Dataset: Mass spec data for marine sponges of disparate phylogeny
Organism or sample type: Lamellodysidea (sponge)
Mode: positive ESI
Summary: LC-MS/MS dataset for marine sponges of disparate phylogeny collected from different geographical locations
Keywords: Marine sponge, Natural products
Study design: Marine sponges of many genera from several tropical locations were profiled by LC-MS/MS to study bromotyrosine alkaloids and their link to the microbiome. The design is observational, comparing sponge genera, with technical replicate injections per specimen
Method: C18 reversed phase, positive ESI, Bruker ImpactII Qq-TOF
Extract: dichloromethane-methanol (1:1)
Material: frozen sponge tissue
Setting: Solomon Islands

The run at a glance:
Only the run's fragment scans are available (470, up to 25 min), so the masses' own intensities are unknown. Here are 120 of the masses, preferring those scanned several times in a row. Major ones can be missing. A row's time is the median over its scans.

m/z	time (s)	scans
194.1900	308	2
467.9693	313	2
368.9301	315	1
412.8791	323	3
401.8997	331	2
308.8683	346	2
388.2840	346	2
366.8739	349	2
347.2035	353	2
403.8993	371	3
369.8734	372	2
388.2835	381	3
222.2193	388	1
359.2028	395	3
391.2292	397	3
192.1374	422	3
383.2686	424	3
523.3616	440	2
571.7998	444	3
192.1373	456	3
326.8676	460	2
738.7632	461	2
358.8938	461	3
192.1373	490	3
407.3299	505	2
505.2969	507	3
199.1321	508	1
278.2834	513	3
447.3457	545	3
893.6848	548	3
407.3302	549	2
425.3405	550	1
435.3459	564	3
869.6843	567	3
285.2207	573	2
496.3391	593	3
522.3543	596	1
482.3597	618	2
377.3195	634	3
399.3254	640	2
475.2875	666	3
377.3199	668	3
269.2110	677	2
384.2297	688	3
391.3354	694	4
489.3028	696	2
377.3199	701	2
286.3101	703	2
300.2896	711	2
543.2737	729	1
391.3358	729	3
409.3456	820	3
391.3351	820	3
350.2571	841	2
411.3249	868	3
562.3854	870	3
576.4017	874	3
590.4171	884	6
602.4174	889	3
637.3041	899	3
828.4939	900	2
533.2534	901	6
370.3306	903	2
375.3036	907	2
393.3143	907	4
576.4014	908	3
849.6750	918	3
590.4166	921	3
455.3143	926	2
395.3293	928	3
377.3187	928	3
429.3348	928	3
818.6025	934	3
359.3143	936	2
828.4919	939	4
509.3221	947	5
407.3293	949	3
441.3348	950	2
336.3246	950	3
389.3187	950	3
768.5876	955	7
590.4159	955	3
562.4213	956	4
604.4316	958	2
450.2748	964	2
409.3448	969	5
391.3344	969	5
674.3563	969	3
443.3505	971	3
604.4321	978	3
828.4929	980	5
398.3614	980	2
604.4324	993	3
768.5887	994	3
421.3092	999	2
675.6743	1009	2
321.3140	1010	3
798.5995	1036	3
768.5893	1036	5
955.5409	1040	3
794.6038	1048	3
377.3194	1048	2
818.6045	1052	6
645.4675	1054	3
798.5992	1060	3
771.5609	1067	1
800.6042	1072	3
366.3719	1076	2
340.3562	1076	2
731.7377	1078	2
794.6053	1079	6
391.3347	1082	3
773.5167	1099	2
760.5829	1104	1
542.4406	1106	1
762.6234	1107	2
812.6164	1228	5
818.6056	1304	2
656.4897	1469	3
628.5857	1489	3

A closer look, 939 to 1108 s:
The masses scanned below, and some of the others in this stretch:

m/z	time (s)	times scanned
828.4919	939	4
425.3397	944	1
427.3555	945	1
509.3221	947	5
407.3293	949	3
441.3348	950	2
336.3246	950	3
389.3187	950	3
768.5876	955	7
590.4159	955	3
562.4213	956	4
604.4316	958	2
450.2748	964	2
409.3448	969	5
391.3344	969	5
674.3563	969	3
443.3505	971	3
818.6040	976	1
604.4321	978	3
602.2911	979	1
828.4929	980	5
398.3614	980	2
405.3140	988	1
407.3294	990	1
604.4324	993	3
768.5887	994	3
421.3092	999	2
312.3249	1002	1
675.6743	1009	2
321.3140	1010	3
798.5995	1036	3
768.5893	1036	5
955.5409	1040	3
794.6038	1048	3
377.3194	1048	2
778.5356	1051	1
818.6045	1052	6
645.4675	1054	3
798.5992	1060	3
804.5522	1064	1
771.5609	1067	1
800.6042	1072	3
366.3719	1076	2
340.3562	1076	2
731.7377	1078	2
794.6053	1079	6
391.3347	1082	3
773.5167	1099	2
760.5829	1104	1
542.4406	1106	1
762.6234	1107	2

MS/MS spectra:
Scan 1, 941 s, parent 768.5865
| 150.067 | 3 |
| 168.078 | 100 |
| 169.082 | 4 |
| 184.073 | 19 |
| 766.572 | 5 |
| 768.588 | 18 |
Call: Likely the lipid LPC 36:4 (C44H82NO7P, [M+H]+).
Peaks:
- 768.588 = precursor
- 184.073 = C5H15NO4P+
- 168.078 = C5H15NO3P+

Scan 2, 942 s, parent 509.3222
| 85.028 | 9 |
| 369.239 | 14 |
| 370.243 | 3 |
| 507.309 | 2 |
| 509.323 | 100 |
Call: Best ion formula, uncertain: C30H46NaO5+.
Peaks:
- 509.323 = precursor
- 369.239 = C22H34NaO3+
- 85.028 = C4H5O2+

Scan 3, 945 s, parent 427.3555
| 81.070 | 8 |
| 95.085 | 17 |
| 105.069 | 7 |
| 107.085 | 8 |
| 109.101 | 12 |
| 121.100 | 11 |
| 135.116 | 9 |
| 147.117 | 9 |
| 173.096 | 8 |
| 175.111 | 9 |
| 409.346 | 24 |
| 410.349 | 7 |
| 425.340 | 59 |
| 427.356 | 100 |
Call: Ion formula C29H47O2+; adduct and structure open.
Peaks:
- 427.356 = precursor
- 409.346 = C29H45O+
- 175.111 = C12H15O+
- 173.096 = C12H13O+
- 147.117 = C11H15+
- 135.116 = C10H15+
- 121.100 = C9H13+
- 109.101 = C8H13+
- 107.085 = C8H11+
- 105.069 = C8H9+
- 95.085 = C7H11+
- 81.070 = C6H9+

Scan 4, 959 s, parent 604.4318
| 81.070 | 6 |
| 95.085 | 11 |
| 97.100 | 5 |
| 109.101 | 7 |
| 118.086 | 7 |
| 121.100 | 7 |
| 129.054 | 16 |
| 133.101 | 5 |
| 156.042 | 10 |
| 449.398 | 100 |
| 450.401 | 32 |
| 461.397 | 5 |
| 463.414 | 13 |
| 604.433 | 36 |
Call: Ion C32H63NO7P+, likely [M+H]+ of C32H62NO7P; structure open.
Peaks:
- 604.433 = precursor
- 463.414 = C30H55O3+
- 461.397 = C30H53O3+
- 449.398 = C29H53O3+
- 156.042 = C3H11NO4P+
- 133.101 = C10H13+
- 129.054 = C6H9O3+
- 121.100 = C9H13+
- 118.086 = C5H12NO2+
- 109.101 = C8H13+
- 97.100 = C7H13+
- 95.085 = C7H11+
- 81.070 = C6H9+
Ranked candidates for C32H62NO7P [M+H]+:
- CCCCCCCCCCCCCCCCC=CCCC=CCCCC(=O)OCC(O)COP(=O)(O)OCCNC (in silico) (18%)
- none of these (82%)

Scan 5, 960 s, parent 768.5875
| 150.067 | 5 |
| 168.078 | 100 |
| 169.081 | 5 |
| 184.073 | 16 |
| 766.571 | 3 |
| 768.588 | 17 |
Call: Likely the lipid LPC 36:4 (C44H82NO7P, [M+H]+).
Peaks:
- 768.588 = precursor
- 184.073 = C5H15NO4P+
- 168.078 = C5H15NO3P+

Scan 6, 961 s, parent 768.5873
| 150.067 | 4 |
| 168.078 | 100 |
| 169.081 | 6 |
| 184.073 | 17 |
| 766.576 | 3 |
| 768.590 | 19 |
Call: Likely the lipid LPC 36:4 (C44H82NO7P, [M+H]+).
Peaks:
- 768.590 = precursor
- 184.073 = C5H15NO4P+
- 168.078 = C5H15NO3P+

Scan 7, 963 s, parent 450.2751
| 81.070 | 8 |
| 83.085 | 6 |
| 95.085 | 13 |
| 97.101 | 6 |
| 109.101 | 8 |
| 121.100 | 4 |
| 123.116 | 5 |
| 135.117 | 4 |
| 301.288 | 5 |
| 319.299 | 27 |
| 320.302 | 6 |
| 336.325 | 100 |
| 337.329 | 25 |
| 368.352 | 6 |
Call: By mass alone: 109.101 C8H13+, 97.101 C7H13+, 95.085 C7H11+, 83.085 C6H11+, 81.070 C6H9+.

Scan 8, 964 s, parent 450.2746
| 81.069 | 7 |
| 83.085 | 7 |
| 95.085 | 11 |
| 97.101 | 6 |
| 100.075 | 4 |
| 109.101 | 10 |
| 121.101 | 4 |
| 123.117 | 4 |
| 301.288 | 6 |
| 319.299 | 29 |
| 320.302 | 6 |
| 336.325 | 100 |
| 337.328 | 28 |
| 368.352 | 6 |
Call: By mass alone: 109.101 C8H13+, 97.101 C7H13+, 95.085 C7H11+, 83.085 C6H11+, 81.069 C6H9+.

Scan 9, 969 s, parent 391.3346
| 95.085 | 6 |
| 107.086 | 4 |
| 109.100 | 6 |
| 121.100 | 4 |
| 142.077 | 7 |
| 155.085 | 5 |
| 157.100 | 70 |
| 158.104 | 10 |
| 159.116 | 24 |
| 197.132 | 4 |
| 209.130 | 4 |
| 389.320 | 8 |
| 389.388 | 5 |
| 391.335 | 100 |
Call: Best ion formula, uncertain: C29H43+. Another ion of the same compound would help confirm this.
Peaks:
- 391.335 = precursor
- 197.132 = C15H17+
- 159.116 = C12H15+
- 157.100 = C12H13+
- 155.085 = C12H11+
- 121.100 = C9H13+
- 109.100 = C8H13+
- 107.086 = C8H11+
- 95.085 = C7H11+

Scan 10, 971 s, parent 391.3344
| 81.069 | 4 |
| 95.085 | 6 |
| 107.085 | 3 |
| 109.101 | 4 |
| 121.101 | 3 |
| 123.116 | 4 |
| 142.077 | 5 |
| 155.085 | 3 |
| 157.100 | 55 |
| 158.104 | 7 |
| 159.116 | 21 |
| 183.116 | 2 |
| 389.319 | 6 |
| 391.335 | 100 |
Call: Best ion formula, uncertain: C29H43+. Another ion of the same compound would help confirm this.
Peaks:
- 391.335 = precursor
- 183.116 = C14H15+
- 159.116 = C12H15+
- 157.100 = C12H13+
- 155.085 = C12H11+
- 123.116 = C9H15+
- 121.101 = C9H13+
- 109.101 = C8H13+
- 107.085 = C8H11+
- 95.085 = C7H11+
- 81.069 = C6H9+

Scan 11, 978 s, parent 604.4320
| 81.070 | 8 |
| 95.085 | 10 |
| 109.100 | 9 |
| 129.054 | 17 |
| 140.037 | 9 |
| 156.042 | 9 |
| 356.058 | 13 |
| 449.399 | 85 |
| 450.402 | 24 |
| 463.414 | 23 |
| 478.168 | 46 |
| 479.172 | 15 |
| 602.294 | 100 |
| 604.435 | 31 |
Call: Best ion formula, uncertain: C32H63NO7P+. This scan alone may not settle the call.

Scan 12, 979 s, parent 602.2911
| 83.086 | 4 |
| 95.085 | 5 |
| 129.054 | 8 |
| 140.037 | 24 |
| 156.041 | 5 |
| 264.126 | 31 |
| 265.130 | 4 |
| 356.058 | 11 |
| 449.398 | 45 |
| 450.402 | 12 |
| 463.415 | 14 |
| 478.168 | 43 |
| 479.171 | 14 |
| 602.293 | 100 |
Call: By mass alone: 95.085 C7H11+, 83.086 C6H11+.

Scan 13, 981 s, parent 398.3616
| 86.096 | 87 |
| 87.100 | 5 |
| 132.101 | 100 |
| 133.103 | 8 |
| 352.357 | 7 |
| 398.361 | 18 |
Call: Tentatively 4-methyl-2-(octadecanoylamino)pentanoic acid, CCCCCCCCCCCCCCCCCC(=O)NC(CC(C)C)C(=O)O or a related isomer (C24H47NO3, [M+H]+).
Peaks:
- 398.361 = precursor
- 352.357 = C23H46NO+
- 132.101 = C6H14NO2+
- 86.096 = C5H12N+
Ranked candidates for C24H47NO3 [M+H]+:
- 4-methyl-2-(octadecanoylamino)pentanoic acid, CCCCCCCCCCCCCCCCCC(=O)NC(CC(C)C)C(=O)O (37%)
- 3-methyl-2-(octadecanoylamino)pentanoic acid, CCCCCCCCCCCCCCCCCC(=O)NC(C(=O)O)C(C)CC (5%)
- none of these (58%)

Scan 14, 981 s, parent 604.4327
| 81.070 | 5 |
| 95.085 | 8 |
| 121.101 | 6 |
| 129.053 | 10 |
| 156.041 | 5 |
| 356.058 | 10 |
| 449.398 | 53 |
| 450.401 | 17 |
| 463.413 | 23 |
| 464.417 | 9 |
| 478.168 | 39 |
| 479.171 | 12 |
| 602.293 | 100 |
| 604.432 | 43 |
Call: Best ion formula, uncertain: C32H63NO7P+. This scan alone may not settle the call.

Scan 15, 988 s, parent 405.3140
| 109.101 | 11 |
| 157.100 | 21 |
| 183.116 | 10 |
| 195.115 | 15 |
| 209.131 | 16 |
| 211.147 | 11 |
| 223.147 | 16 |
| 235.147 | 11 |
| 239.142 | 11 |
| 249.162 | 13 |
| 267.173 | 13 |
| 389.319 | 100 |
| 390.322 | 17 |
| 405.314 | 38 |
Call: Best ion formula, uncertain: C29H41O+.
Peaks:
- 405.314 = precursor
- 267.173 = C19H23O+
- 249.162 = C19H21+
- 239.142 = C17H19O+
- 235.147 = C18H19+
- 223.147 = C17H19+
- 211.147 = C16H19+
- 209.131 = C16H17+
- 195.115 = C15H15+
- 183.116 = C14H15+
- 157.100 = C12H13+
- 109.101 = C8H13+

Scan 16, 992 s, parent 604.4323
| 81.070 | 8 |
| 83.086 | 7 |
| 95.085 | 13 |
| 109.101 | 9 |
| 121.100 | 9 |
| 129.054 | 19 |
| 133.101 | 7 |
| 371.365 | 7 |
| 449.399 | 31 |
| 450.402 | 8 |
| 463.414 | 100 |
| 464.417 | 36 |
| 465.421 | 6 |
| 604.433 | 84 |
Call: Best ion formula, uncertain: C32H63NO7P+.
Peaks:
- 604.433 = precursor
- 463.414 = C30H55O3+
- 449.399 = C29H53O3+
- 371.365 = C27H47+
- 133.101 = C10H13+
- 129.054 = C6H9O3+
- 121.100 = C9H13+
- 109.101 = C8H13+
- 95.085 = C7H11+
- 83.086 = C6H11+
- 81.070 = C6H9+

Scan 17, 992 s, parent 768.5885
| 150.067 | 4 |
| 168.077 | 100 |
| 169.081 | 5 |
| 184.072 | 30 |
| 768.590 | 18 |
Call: Likely the lipid LPC 36:4 (C44H82NO7P, [M+H]+).
Peaks:
- 768.590 = precursor
- 184.072 = C5H15NO4P+
- 168.077 = C5H15NO3P+

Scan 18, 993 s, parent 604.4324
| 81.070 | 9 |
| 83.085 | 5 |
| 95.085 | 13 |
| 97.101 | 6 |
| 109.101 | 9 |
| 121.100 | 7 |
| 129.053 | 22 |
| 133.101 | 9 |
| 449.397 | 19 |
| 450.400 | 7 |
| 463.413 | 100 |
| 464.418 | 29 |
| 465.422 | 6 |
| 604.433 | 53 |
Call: Best ion formula, uncertain: C32H63NO7P+.
Peaks:
- 604.433 = precursor
- 463.413 = C30H55O3+
- 449.397 = C29H53O3+
- 133.101 = C10H13+
- 129.053 = C6H9O3+
- 121.100 = C9H13+
- 109.101 = C8H13+
- 97.101 = C7H13+
- 95.085 = C7H11+
- 83.085 = C6H11+
- 81.070 = C6H9+

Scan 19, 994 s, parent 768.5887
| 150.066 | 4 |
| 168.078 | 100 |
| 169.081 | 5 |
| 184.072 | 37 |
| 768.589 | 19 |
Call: Likely the lipid LPC 36:4 (C44H82NO7P, [M+H]+).
Peaks:
- 768.589 = precursor
- 184.072 = C5H15NO4P+
- 168.078 = C5H15NO3P+

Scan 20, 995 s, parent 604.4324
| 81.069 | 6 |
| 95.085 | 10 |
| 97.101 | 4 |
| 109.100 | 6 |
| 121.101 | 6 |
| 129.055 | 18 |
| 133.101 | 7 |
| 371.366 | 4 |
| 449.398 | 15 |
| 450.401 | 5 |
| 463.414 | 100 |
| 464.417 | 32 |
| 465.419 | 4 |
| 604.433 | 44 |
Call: Best ion formula, uncertain: C32H63NO7P+. Class: Glycerophospholipids.
Peaks:
- 604.433 = precursor
- 463.414 = C30H55O3+
- 449.398 = C29H53O3+
- 371.366 = C27H47+
- 133.101 = C10H13+
- 129.055 = C6H9O3+
- 121.101 = C9H13+
- 109.100 = C8H13+
- 97.101 = C7H13+
- 95.085 = C7H11+
- 81.069 = C6H9+

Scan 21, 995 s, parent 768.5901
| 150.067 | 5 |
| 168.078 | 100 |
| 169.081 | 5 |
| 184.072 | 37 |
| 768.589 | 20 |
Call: Likely the lipid LPC 36:4 (C44H82NO7P, [M+H]+).
Peaks:
- 768.589 = precursor
- 184.072 = C5H15NO4P+
- 168.078 = C5H15NO3P+

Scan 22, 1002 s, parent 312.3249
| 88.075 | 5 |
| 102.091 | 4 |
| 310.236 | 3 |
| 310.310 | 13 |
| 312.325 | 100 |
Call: Ion C20H42NO+, likely [M+H]+ of C20H41NO; structure open.

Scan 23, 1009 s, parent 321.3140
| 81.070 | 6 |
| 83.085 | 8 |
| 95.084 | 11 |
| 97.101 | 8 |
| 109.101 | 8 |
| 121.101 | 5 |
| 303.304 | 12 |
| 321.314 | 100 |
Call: Ion formula C22H41O+; adduct and structure open.
Peaks:
- 321.314 = precursor
- 303.304 = C22H39+
- 121.101 = C9H13+
- 109.101 = C8H13+
- 97.101 = C7H13+
- 95.084 = C7H11+
- 83.085 = C6H11+
- 81.070 = C6H9+

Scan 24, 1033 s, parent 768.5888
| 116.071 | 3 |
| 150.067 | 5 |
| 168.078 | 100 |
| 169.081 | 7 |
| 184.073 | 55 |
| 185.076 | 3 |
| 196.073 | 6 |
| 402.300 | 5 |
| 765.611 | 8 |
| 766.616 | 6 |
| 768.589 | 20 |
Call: Lipid: PC O-36:4 (C44H82NO7P, [M+H]+).
Peaks:
- 768.589 = precursor
- 402.300 = C25H40NO3+
- 196.073 = C6H15NO4P+
- 184.073 = C5H15NO4P+
- 168.078 = C5H15NO3P+

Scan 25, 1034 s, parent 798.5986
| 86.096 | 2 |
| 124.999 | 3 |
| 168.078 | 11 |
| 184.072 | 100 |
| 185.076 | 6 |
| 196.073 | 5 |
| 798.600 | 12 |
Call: Best ion formula, uncertain: C45H85NO8P+.
Peaks:
- 798.600 = precursor
- 196.073 = C6H15NO4P+
- 184.072 = C5H15NO4P+
- 168.078 = C5H15NO3P+

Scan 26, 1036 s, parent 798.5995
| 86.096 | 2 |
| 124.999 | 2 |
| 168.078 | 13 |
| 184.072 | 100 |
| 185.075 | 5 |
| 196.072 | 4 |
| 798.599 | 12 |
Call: Best ion formula, uncertain: C45H85NO8P+.
Peaks:
- 798.599 = precursor
- 196.072 = C6H15NO4P+
- 184.072 = C5H15NO4P+
- 168.078 = C5H15NO3P+

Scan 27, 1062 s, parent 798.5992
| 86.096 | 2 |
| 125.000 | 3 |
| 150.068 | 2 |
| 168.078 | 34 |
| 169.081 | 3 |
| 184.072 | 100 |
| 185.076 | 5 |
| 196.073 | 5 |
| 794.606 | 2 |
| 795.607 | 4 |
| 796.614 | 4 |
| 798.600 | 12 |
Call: Best ion formula, uncertain: C45H85NO8P+. Class: Glycerophospholipids.
Peaks:
- 798.600 = precursor
- 196.073 = C6H15NO4P+
- 184.072 = C5H15NO4P+
- 168.078 = C5H15NO3P+

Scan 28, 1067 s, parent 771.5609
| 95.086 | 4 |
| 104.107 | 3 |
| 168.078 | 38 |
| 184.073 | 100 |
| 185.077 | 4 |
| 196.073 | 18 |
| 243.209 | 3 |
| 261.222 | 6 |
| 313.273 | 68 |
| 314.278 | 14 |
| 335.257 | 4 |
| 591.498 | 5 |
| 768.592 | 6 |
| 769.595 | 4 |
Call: Likely the lipid PC 34:4 (C42H76NO8P, [M+NH4]+). This scan alone may not settle the call.
Peaks:
- 313.273 = C19H37O3+
- 261.222 = C18H29O+
- 196.073 = C6H15NO4P+
- 184.073 = C5H15NO4P+
- 168.078 = C5H15NO3P+

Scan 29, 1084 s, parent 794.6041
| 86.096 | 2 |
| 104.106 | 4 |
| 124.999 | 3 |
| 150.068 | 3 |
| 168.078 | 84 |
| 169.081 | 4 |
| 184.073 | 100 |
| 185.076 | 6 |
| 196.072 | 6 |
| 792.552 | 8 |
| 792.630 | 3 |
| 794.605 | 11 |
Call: [M+H]+ of PC O-38:5, C46H84NO7P (rule-based lipid annotation).
Peaks:
- 794.605 = precursor
- 196.072 = C6H15NO4P+
- 184.073 = C5H15NO4P+
- 168.078 = C5H15NO3P+
- 104.106 = C5H14NO+

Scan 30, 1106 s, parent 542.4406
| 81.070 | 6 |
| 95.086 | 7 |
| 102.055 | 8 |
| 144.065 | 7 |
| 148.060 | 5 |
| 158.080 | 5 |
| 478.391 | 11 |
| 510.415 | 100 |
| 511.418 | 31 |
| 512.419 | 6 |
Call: Losses from the precursor: CH4O to 510.415. By mass alone: 144.065 C6H10NO3+, 102.055 C4H8NO2+, 95.086 C7H11+, 81.070 C6H9+.

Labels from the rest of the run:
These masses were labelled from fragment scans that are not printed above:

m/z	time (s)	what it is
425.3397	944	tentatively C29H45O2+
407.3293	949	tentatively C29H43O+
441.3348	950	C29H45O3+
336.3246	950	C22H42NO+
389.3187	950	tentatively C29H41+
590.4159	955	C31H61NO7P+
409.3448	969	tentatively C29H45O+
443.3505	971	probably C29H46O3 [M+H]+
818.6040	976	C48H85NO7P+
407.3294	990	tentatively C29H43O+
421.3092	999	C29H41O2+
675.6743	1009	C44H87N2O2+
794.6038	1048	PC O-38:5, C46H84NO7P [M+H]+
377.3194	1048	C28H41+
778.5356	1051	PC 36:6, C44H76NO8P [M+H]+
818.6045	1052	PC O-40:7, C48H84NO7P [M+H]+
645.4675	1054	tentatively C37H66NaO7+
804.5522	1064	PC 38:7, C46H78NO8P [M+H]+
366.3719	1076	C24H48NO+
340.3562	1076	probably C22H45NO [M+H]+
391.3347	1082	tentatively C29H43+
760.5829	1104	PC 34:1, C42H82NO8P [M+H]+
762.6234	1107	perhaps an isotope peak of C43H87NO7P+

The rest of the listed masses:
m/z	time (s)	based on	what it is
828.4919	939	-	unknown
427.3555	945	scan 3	C29H47O2+
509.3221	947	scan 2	tentatively C30H46NaO5+
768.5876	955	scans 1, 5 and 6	likely LPC 36:4, C44H82NO7P [M+H]+
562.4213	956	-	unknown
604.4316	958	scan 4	probably C32H62NO7P [M+H]+
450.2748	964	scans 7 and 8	unknown
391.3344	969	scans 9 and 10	tentatively C29H43+
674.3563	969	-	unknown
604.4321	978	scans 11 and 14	tentatively C32H63NO7P+
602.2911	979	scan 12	unknown
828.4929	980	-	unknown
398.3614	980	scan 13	tentatively 4-methyl-2-(octadecanoylamino)pentanoic acid or an isomer, C24H47NO3 [M+H]+
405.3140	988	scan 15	tentatively C29H41O+
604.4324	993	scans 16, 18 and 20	tentatively C32H63NO7P+
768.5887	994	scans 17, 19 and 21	likely LPC 36:4, C44H82NO7P [M+H]+
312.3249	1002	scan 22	probably C20H41NO [M+H]+
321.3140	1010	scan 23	C22H41O+
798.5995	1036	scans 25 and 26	tentatively C45H85NO8P+
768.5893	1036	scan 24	PC O-36:4, C44H82NO7P [M+H]+
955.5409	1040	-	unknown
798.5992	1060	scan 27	tentatively C45H85NO8P+
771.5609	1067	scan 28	likely PC 34:4, C42H76NO8P [M+NH4]+
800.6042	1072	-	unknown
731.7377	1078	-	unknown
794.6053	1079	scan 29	PC O-38:5, C46H84NO7P [M+H]+
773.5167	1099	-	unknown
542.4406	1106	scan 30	unknown